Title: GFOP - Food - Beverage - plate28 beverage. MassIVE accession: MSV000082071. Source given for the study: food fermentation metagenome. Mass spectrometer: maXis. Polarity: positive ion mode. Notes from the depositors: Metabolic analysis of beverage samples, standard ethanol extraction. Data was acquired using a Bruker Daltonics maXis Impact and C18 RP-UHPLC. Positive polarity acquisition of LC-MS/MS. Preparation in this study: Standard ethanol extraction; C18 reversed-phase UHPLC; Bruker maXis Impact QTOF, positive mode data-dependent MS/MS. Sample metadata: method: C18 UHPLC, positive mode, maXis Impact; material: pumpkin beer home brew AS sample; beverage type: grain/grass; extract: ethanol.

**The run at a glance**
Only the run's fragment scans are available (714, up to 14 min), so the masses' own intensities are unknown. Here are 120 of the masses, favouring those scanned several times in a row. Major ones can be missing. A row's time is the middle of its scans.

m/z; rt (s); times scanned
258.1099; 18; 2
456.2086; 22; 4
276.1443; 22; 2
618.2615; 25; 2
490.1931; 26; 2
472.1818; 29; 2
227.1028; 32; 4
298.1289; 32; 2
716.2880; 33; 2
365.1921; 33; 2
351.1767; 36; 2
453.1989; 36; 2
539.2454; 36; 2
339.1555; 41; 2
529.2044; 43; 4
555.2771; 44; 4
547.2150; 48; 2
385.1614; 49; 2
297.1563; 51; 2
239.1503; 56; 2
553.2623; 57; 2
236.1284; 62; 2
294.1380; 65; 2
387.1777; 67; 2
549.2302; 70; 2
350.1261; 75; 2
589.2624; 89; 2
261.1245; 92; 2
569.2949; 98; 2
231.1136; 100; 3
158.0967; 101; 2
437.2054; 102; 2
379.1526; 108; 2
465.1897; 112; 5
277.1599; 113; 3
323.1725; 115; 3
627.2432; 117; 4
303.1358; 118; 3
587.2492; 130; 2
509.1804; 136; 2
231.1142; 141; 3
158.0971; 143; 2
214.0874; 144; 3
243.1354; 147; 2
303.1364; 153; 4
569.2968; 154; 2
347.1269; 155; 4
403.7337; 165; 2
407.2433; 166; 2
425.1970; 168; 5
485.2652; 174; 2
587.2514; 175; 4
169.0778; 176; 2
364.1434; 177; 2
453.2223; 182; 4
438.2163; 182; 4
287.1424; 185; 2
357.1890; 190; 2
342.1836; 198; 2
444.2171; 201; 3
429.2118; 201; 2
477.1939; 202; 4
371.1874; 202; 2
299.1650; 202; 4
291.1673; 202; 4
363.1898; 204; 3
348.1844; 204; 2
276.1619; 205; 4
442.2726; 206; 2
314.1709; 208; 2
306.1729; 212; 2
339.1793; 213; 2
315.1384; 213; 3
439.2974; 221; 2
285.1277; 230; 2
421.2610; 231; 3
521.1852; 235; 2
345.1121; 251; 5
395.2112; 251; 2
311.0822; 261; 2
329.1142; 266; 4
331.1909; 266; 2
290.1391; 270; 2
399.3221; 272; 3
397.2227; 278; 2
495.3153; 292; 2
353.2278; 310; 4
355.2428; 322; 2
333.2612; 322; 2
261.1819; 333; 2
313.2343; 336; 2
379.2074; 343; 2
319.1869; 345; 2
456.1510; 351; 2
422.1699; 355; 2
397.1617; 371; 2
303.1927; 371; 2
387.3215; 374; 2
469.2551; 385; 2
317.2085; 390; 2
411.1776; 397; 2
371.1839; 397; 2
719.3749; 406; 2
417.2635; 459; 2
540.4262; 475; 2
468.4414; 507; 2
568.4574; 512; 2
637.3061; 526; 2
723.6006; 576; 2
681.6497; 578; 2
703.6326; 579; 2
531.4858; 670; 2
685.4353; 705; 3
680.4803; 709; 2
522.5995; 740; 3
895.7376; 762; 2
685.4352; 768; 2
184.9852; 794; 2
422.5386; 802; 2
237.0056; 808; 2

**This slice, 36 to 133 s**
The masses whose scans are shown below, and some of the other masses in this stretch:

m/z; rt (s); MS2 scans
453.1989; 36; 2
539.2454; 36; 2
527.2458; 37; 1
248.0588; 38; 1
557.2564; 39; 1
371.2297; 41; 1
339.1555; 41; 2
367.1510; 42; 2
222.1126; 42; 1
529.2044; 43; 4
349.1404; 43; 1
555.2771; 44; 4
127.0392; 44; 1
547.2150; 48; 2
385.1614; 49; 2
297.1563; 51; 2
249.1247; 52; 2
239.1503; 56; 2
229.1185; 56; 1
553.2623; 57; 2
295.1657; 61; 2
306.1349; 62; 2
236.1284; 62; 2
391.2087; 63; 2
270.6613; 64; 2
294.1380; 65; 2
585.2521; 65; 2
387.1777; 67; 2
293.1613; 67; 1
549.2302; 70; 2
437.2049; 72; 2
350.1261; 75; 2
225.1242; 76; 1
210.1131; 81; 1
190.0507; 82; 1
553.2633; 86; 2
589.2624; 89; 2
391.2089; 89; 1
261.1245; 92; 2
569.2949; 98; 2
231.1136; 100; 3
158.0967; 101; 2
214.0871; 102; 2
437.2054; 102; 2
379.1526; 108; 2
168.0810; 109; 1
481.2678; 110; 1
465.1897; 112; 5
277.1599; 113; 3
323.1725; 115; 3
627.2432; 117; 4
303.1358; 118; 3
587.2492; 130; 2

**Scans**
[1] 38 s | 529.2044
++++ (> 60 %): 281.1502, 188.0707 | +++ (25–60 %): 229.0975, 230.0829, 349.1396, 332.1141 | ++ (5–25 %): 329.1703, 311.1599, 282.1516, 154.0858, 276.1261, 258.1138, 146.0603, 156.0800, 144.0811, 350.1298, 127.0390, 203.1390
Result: Mass differences fit C6H12O6 to 349.1396. Assigned product ions: 349.1396 C17H21N2O6+, 332.1141 C17H18NO6+, 281.1502 C14H21N2O4+, 230.0829 C13H12NO3+, 229.0975 C13H13N2O2+, 188.0707 C11H10NO2+. Best ion formula, uncertain: C23H33N2O12+.
Structure candidates for C23H32N2O12 [M+H]+, most likely first:
  NC(Cc1c[nH]c2ccccc12)C(=O)OC1C(OC2(CO)OC(CO)C(O)C2O)OC(CO)C(O)C1O: 21%
  O=C(O)C(Cc1c[nH]c2ccccc12)NC1OC(CO)C(OC2OC(CO)C(O)C(O)C2O)C(O)C1O: 6%
  none of these: 73%

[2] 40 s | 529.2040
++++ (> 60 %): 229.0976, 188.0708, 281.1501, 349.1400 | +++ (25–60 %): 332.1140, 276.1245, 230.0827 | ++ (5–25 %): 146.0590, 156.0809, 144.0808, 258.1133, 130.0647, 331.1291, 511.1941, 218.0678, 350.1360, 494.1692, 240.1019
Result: Fragment formulas: 281.1501 C14H21N2O4+, 229.0976 C13H13N2O2+, 188.0708 C11H10NO2+. Ion C23H33N2O12+, likely [M+H]+ of C23H32N2O12; structure open.

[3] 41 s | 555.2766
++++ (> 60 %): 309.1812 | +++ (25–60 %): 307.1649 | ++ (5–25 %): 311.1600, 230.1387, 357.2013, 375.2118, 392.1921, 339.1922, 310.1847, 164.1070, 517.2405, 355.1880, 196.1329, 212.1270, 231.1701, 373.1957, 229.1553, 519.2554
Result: Mass differences fit C6H12O6 to 375.2118, C12H20O10 to 231.1701.

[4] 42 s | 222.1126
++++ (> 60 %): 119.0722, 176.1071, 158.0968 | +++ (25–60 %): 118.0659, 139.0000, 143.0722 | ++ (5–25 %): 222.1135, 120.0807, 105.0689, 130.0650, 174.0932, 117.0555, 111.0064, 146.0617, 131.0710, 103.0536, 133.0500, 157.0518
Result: Mass differences fit CH2O2 to 176.1071, CH2O2 + H2O to 158.0968. Fragment formulas: 176.1071 C11H14NO+, 158.0968 C11H12N+. Tentatively 2-(2-oxopropylamino)-3-phenylpropanoic acid, CC(=O)CNC(Cc1ccccc1)C(=O)O (C12H15NO3, [M+H]+).
Structure candidates for C12H15NO3 [M+H]+, most likely first:
  2-(2-oxopropylamino)-3-phenylpropanoic acid, CC(=O)CNC(Cc1ccccc1)C(=O)O: 65%
  none of these: 35%

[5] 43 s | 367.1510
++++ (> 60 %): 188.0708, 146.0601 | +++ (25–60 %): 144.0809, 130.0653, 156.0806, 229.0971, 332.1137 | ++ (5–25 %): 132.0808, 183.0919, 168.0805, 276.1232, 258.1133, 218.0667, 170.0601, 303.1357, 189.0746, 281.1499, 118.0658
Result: Assigned ions: 188.0708 C11H10NO2+, 146.0601 C9H8NO+, 144.0809 C10H10N+. 1-beta-D-Glucopyranosyl-L-tryptophan, C17H22N2O7, [M+H]+, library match (level 2). SMILES NC(Cc1cn(C2OC(CO)C(O)C(O)C2O)c2ccccc12)C(=O)O Regioisomers cannot be ruled out by MS2.

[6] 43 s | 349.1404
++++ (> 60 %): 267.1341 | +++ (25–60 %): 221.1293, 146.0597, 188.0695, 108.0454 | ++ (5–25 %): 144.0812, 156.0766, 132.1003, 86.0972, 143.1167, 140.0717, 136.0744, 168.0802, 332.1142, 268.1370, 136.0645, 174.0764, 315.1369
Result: Elutes with scan 5, and together they fit one molecule, C17H22N2O7, as [M+H]+ there and [M+H-H2O]+ here. Without that clue: Mass differences fit NH3 to 332.1142, C8H13NO5 to 146.0597. Small ions: 144.0812 C10H10N+, 140.0717 C7H10NO2+, 108.0454 C6H6NO+, 86.0972 C5H12N+.

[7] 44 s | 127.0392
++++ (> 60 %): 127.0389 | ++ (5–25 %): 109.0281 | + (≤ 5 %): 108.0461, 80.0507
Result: The ion is C6H7O3+.

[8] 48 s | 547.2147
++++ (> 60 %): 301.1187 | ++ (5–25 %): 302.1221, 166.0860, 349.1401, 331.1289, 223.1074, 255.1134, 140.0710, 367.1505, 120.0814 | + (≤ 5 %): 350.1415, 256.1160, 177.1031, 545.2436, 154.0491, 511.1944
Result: Mass differences fit C12H20O10 to 223.1074. Best ion formula, uncertain: C23H35N2O13+. This ion alone may not settle the call.

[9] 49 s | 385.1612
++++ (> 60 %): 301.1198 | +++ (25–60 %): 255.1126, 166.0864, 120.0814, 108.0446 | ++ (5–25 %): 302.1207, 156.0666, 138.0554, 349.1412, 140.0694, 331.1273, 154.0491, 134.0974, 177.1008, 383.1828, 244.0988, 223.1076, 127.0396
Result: Assigned product ions: 301.1198 C16H17N2O4+, 255.1126 C15H15N2O2+, 166.0864 C9H12NO2+, 156.0666 C7H10NO3+, 120.0814 C8H10N+, 108.0446 C6H6NO+. Ion C17H25N2O8+, likely [M+H]+ of C17H24N2O8; structure open. Class: Carboxylic acids and derivatives.
Structure candidates for C17H24N2O8 [M+H]+, most likely first:
  O=C(CNCC(=O)C(O)C(O)C(O)CO)NC(Cc1ccccc1)C(=O)O (in silico): 12%
  O=C(CNC1C(O)OC(CO)C(O)C1O)NC(Cc1ccccc1)C(=O)O (in silico): 5%
  none of these: 83%

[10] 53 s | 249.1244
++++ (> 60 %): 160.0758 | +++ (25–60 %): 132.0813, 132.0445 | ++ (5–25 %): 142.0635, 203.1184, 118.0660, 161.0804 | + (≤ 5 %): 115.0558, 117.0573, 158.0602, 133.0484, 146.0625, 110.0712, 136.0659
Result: Assigned ions: 160.0758 C10H10NO+, 132.0813 C9H10N+. Ion C13H17N2O3+, likely [M+H]+ of C13H16N2O3; structure open.
Structure candidates for C13H16N2O3 [M+H]+, most likely first:
  CC(NCCc1c[nH]c2ccc(O)cc12)C(=O)O: 13%
  CC(O)C(=O)NCCc1c[nH]c2ccc(O)cc12 (in silico): 7%
  none of these: 80%

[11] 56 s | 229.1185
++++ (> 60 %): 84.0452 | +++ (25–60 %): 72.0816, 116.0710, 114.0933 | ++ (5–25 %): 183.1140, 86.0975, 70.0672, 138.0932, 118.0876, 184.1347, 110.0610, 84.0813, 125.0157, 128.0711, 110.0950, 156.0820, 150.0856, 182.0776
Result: Fragment formulas: 116.0710 C5H10NO2+, 84.0452 C4H6NO+, 72.0816 C4H10N+. Ion C10H17N2O4+, likely [M+H]+ of C10H16N2O4; structure open.
Structure candidates for C10H16N2O4 [M+H]+, most likely first:
  Pyroglutamylvaline, CC(C)C(NC(=O)C1CCC(=O)N1)C(=O)O: 14%
  none of these: 86%

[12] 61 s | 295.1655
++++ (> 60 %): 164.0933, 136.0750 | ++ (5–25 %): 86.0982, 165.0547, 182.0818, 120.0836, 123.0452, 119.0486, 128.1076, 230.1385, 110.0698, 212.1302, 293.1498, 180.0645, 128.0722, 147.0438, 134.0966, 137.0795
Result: Fragments: 182.0818 C9H12NO3+, 165.0547 C9H9O3+, 136.0750 C8H10NO+, 128.1076 C7H14NO+, 123.0452 C7H7O2+, 119.0486 C8H7O+. Best ion formula, uncertain: C15H23N2O4+.
Structure candidates for C15H22N2O4 [M+H]+, most likely first:
  2-(5-aminohexanoylamino)-3-(4-hydroxyphenyl)propanoic acid, CC(N)CCCC(=O)NC(Cc1ccc(O)cc1)C(=O)O: 6%
  H-Leu-Tyr-OH, CC(C)CC(N)C(=O)NC(Cc1ccc(O)cc1)C(=O)O: 4%
  none of these: 90%

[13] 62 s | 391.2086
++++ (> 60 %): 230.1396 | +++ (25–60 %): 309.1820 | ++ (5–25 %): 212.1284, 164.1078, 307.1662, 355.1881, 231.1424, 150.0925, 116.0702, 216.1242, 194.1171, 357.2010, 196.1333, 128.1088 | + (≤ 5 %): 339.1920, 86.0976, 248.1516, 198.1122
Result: Fragment formulas: 309.1820 C16H25N2O4+, 230.1396 C11H20NO4+. Ion C17H31N2O8+, likely [M+H]+ of C17H30N2O8; structure open.
Structure candidates for C17H30N2O8 [M+H]+, most likely first:
  CC(C)CC(NCC(=O)C(O)C(O)C(O)CO)C(=O)N1CCCC1C(=O)O (in silico): 17%
  CCC(C)C(NCC(=O)C(O)C(O)C(O)CO)C(=O)N1CCCC1C(=O)O (in silico): 3%
  none of these: 80%

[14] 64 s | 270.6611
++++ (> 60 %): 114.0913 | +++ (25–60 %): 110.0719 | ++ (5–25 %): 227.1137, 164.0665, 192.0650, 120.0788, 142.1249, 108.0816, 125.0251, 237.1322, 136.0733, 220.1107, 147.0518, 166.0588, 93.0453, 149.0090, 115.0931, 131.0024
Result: No confident match or formula.

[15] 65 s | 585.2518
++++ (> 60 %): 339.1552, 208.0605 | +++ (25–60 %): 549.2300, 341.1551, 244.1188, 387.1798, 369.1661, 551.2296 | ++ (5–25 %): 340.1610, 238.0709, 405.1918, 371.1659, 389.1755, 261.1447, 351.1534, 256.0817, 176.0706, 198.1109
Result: Mass differences fit 2 H2O to 549.2300, C6H12O6 to 405.1918, C12H20O10 to 261.1447. Peaks explained: 549.2300 C23H37N2O13+, 208.0605 C10H10NO4+. Ion C23H41N2O15+, likely [M+H]+ of C23H40N2O15; structure open.

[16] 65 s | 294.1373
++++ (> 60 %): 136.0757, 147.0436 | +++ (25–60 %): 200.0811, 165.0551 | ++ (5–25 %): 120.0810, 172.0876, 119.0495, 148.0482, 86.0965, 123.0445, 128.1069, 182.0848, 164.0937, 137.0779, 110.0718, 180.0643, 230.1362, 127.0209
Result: Small ions: 120.0810 C8H10N+, 86.0965 C5H12N+.

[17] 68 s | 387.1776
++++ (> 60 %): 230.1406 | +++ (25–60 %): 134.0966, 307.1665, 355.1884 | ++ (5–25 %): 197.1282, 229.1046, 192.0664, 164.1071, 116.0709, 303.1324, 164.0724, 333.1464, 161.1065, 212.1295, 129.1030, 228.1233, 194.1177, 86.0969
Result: Small ions: 134.0966 C9H12N+, 129.1030 C6H13N2O+, 116.0709 C5H10NO2+, 86.0969 C5H12N+. Tentative formulas, best first: C17H27N2O8+, score 0.26.

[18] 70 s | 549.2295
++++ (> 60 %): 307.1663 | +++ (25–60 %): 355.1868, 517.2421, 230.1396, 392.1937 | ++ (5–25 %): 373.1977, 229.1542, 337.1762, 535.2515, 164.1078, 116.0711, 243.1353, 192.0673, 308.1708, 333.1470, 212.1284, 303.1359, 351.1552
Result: Mass differences fit C6H8O6 to 373.1977. Small ions: 164.1078 C10H14NO+, 116.0711 C5H10NO2+.

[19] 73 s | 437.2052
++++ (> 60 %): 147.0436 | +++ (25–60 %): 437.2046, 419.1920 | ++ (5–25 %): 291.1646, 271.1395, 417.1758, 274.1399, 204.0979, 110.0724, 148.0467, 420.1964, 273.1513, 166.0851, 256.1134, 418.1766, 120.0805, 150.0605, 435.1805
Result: Small ions: 120.0805 C8H10N+.

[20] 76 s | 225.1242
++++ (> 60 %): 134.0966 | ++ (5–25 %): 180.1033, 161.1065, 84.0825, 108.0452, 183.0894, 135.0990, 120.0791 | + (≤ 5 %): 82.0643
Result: Mass differences fit CH3NO to 180.1033. Fragments: 180.1033 C10H14NO2+, 134.0966 C9H12N+. Best ion formula, uncertain: C11H17N2O3+.

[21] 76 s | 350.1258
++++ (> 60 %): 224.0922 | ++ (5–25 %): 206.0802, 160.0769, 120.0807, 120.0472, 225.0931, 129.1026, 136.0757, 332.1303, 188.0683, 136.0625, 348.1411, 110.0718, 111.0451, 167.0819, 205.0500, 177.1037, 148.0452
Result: Small ions: 120.0807 C8H10N+, 111.0451 C6H7O2+.

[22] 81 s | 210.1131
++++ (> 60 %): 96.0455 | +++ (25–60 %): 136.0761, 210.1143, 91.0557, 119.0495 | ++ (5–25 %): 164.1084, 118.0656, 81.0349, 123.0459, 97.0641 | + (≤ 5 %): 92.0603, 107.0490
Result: Mass differences fit CH2O2 to 164.1084, C3H9NO2 to 119.0495. Peaks explained: 136.0761 C8H10NO+, 119.0495 C8H7O+, 118.0656 C8H8N+, 107.0490 C7H7O+, 97.0641 C6H9O+, 96.0455 C5H6NO+. Likely Tyrosine ethyl ester, CCOC(=O)C(N)Cc1ccc(O)cc1 or a close isomer (C11H15NO3, [M+H]+). Class: Carboxylic acids and derivatives.

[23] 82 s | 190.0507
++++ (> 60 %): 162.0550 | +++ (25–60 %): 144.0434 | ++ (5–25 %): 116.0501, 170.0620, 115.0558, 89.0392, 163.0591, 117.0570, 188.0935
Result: Mass differences fit CO to 162.0550, C2H2O3 to 116.0501. Best ion formula, uncertain: C10H8NO3+. A better scan would help confirm this.
Structure candidates for C10H7NO3 [M+H]+, most likely first:
  Kynurenic acid, O=C(O)c1cc(=O)c2ccccc2[nH]1: 36%
  none of these: 64%

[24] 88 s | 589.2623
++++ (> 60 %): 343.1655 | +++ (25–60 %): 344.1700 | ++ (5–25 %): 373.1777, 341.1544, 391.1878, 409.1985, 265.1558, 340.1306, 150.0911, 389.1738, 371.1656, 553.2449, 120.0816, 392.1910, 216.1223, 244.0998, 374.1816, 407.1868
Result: Mass differences fit C6H12O6 to 409.1985, C12H20O10 to 265.1558. Peaks explained: 341.1544 C12H25N2O9+, 265.1558 C14H21N2O3+. Best ion formula, uncertain: C26H41N2O13+.

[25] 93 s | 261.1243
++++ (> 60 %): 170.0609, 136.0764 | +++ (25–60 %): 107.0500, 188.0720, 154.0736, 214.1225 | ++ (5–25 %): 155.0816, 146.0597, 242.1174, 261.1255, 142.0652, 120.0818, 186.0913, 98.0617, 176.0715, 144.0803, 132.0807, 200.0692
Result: Mass differences fit C2H5NO2 to 186.0913, C3H9NO2 to 170.0609. Peaks explained: 188.0720 C11H10NO2+, 170.0609 C11H8NO+, 136.0764 C8H10NO+, 107.0500 C7H7O+. Likely cyclo(tyrosyl-prolyl), O=C1NC(Cc2ccc(O)cc2)C(=O)N2CCCC12 or a close isomer (C14H16N2O3, [M+H]+).

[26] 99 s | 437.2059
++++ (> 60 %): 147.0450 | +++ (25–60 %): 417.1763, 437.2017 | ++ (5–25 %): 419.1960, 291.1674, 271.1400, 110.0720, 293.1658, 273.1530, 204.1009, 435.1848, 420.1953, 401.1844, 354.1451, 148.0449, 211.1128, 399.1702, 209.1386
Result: Mass differences fit H2O to 419.1960.

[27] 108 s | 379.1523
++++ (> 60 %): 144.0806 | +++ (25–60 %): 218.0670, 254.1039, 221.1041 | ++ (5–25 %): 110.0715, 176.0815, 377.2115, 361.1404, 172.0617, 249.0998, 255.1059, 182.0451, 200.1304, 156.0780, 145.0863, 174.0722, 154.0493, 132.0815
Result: Mass differences fit H2O to 361.1404. Small ions: 144.0806 C10H10N+, 132.0815 C9H10N+.

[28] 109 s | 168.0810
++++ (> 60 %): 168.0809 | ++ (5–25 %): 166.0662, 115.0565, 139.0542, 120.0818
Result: The ion is C12H10N+.

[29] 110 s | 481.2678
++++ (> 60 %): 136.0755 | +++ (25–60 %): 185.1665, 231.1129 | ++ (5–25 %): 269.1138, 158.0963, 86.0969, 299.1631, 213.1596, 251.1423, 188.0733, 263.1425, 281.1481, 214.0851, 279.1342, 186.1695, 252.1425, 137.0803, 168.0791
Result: Small ions: 158.0963 C11H12N+, 86.0969 C5H12N+.

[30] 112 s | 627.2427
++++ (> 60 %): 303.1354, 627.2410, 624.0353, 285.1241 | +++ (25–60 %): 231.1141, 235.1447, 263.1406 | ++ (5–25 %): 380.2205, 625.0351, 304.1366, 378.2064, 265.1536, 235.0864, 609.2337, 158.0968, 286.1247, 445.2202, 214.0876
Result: Mass differences fit H2O to 609.2337, C12H20O10 to 303.1354. Fragment formulas: 303.1354 C16H19N2O4+, 285.1241 C16H17N2O3+. Best ion formula, uncertain: C28H39N2O14+.

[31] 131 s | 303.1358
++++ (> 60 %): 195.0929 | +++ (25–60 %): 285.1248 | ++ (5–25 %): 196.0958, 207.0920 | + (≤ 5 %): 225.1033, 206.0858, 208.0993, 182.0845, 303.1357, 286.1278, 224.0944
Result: Mass differences fit H2O to 285.1248. Peaks explained: 285.1248 C16H17N2O3+, 225.1033 C14H13N2O+, 207.0920 C14H11N2+, 195.0929 C13H11N2+. Tentatively Aspergillspin B, OCC(O)C(O)CC(O)c1nccc2c1[nH]c1ccccc12 (C16H18N2O4, [M+H]+). Class: Harmala alkaloids.
Structure candidates for C16H18N2O4 [M+H]+, most likely first:
  Aspergillspin B, OCC(O)C(O)CC(O)c1nccc2c1[nH]c1ccccc12: 63%
  none of these: 37%

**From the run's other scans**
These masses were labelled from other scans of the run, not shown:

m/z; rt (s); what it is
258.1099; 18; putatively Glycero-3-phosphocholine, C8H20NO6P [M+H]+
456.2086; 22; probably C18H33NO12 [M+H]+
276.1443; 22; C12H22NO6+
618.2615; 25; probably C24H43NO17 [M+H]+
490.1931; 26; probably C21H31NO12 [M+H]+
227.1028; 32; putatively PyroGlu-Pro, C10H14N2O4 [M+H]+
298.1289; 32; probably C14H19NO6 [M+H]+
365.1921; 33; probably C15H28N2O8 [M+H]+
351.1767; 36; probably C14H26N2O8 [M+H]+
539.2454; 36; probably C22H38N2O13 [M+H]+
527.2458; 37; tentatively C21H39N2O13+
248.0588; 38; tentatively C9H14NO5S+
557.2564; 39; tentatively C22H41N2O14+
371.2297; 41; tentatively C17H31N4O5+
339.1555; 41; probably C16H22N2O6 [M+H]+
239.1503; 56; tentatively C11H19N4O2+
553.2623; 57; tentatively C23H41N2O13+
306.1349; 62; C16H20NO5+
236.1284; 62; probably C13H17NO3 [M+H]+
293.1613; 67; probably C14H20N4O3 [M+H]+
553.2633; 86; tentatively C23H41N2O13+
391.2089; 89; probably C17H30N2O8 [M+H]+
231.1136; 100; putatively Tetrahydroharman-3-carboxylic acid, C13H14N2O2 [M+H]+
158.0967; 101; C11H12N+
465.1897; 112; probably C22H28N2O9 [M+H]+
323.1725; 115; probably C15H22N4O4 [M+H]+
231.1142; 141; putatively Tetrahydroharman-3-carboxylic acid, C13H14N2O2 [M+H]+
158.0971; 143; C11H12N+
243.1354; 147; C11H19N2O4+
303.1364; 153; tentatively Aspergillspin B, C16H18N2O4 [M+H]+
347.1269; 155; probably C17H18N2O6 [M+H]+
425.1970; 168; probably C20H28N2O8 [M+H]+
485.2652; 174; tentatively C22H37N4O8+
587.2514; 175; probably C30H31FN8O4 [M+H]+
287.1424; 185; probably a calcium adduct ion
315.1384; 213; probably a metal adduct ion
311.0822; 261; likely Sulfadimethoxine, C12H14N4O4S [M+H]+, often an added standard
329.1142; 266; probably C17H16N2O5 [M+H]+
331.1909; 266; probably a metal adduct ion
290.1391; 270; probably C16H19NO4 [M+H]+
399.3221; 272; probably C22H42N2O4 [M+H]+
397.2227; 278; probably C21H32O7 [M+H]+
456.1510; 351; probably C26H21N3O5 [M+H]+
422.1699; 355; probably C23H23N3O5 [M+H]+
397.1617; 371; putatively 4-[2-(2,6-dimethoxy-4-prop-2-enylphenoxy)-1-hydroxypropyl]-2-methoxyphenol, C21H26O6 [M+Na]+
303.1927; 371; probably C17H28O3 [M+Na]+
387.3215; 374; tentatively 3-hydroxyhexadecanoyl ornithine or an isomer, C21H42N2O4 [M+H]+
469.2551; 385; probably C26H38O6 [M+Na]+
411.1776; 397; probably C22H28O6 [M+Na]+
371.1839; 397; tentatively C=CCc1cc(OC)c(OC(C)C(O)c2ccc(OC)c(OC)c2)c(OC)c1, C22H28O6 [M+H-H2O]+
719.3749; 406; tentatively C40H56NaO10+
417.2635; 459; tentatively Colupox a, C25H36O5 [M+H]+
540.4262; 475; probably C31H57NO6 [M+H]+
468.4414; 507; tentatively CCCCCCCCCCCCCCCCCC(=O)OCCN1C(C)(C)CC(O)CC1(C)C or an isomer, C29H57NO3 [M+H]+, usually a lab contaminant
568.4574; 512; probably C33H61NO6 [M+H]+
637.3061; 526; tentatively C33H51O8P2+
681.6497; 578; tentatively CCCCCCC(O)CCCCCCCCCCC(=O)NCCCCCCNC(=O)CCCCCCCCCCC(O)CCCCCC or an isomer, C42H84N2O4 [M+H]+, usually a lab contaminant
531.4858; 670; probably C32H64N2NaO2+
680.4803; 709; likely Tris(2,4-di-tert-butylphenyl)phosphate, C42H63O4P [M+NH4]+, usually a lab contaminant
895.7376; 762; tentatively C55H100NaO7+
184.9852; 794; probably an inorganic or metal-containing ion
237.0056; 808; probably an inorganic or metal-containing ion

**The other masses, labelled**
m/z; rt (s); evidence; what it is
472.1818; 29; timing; probably [M+H-H2O]+ of the molecule that gives 490.1931 (C21H31NO12)
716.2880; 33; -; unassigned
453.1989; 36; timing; probably [2M+H]+ of the molecule that gives 227.1028 (putatively PyroGlu-Pro)
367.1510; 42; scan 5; putatively 1-beta-D-Glucopyranosyl-L-tryptophan, C17H22N2O7 [M+H]+
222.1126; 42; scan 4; tentatively 2-(2-oxopropylamino)-3-phenylpropanoic acid, C12H15NO3 [M+H]+
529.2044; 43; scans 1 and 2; probably C23H32N2O12 [M+H]+
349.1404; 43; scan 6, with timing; probably [M+H-H2O]+ of the molecule that gives 367.1510 (putatively 1-beta-D-Glucopyranosyl-L-tryptophan)
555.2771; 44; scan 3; unassigned
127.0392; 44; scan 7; C6H7O3+
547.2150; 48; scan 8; tentatively C23H35N2O13+
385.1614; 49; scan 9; probably C17H24N2O8 [M+H]+
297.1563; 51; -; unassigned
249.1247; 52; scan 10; probably C13H16N2O3 [M+H]+
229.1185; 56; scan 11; probably C10H16N2O4 [M+H]+
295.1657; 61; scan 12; tentatively C15H23N2O4+
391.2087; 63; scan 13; probably C17H30N2O8 [M+H]+
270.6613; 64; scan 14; unassigned
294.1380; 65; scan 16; unassigned
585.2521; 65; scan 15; probably C23H40N2O15 [M+H]+
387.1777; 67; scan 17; unassigned
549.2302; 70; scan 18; unassigned
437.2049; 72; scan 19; unassigned
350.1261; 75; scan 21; unassigned
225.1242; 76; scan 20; tentatively C11H17N2O3+
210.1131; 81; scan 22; likely Tyrosine ethyl ester or an isomer, C11H15NO3 [M+H]+
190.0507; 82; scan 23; tentatively C10H8NO3+
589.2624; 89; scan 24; tentatively C26H41N2O13+
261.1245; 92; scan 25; likely cyclo(tyrosyl-prolyl) or an isomer, C14H16N2O3 [M+H]+
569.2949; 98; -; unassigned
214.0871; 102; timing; probably [M+H-NH3]+ of the molecule that gives 231.1136 (putatively Tetrahydroharman-3-carboxylic acid)
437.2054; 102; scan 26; unassigned
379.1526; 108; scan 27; unassigned
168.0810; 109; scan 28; probably C12H10N+
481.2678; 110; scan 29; unassigned
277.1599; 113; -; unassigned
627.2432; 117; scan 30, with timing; tentatively C28H39N2O14+, though it may just be [2M+Na]+ of the molecule that gives 303.1358 (tentatively Aspergillspin B)
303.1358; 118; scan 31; tentatively Aspergillspin B, C16H18N2O4 [M+H]+
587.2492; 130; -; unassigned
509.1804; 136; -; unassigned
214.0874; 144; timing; probably [M+H-NH3]+ of the molecule that gives 231.1142 (putatively Tetrahydroharman-3-carboxylic acid)
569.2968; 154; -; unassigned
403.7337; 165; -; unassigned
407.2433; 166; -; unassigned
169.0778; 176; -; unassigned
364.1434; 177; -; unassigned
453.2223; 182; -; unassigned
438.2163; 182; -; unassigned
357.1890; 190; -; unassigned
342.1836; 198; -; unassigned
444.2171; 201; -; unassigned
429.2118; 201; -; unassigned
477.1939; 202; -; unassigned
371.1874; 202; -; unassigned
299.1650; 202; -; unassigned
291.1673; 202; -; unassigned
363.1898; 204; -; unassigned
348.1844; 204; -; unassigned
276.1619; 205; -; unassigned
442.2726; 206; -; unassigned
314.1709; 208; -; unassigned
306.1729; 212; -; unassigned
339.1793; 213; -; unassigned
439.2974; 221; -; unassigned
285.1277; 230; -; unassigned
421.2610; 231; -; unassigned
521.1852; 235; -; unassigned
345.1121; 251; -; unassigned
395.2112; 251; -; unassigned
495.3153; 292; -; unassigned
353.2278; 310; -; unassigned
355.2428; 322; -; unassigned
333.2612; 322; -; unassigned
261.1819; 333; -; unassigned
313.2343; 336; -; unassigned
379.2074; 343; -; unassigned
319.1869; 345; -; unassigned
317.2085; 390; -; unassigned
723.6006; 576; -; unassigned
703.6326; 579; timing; probably [M+Na]+ of the molecule that gives 681.6497 (C42H84N2O4), usually a lab contaminant
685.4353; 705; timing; probably [M+Na]+ of the molecule that gives 680.4803 (likely Tris(2,4-di-tert-butylphenyl)phosphate), usually a lab contaminant
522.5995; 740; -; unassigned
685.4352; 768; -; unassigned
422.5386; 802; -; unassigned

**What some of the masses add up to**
- At 26 s, 2 masses probably come from one molecule, C21H31NO12: 490.1931 [M+H]+ and 472.1818 [M+H-H2O]+.
- At 32 s, 2 masses probably come from one molecule, putatively PyroGlu-Pro (C10H14N2O4): 227.1028 [M+H]+ and 453.1989 [2M+H]+.
- At 42 s, 2 masses probably come from one molecule, putatively 1-beta-D-Glucopyranosyl-L-tryptophan (C17H22N2O7): 367.1510 [M+H]+ and 349.1404 [M+H-H2O]+.
- At 100 s, 2 masses probably come from one molecule, putatively Tetrahydroharman-3-carboxylic acid (C13H14N2O2): 231.1136 [M+H]+ and 214.0871 [M+H-NH3]+.
- At 141 s, 2 masses probably come from one molecule, putatively Tetrahydroharman-3-carboxylic acid (C13H14N2O2): 231.1142 [M+H]+ and 214.0874 [M+H-NH3]+.
- At 578 s, 2 masses probably come from one molecule, tentatively CCCCCCC(O)CCCCCCCCCCC(=O)NCCCCCCNC(=O)CCCCCCCCCCC(O)CCCCCC or an isomer (C42H84N2O4), usually a lab contaminant: 681.6497 [M+H]+ and 703.6326 [M+Na]+.
- At 709 s, 2 masses probably come from one molecule, likely Tris(2,4-di-tert-butylphenyl)phosphate (C42H63O4P), usually a lab contaminant: 680.4803 [M+NH4]+ and 685.4353 [M+Na]+.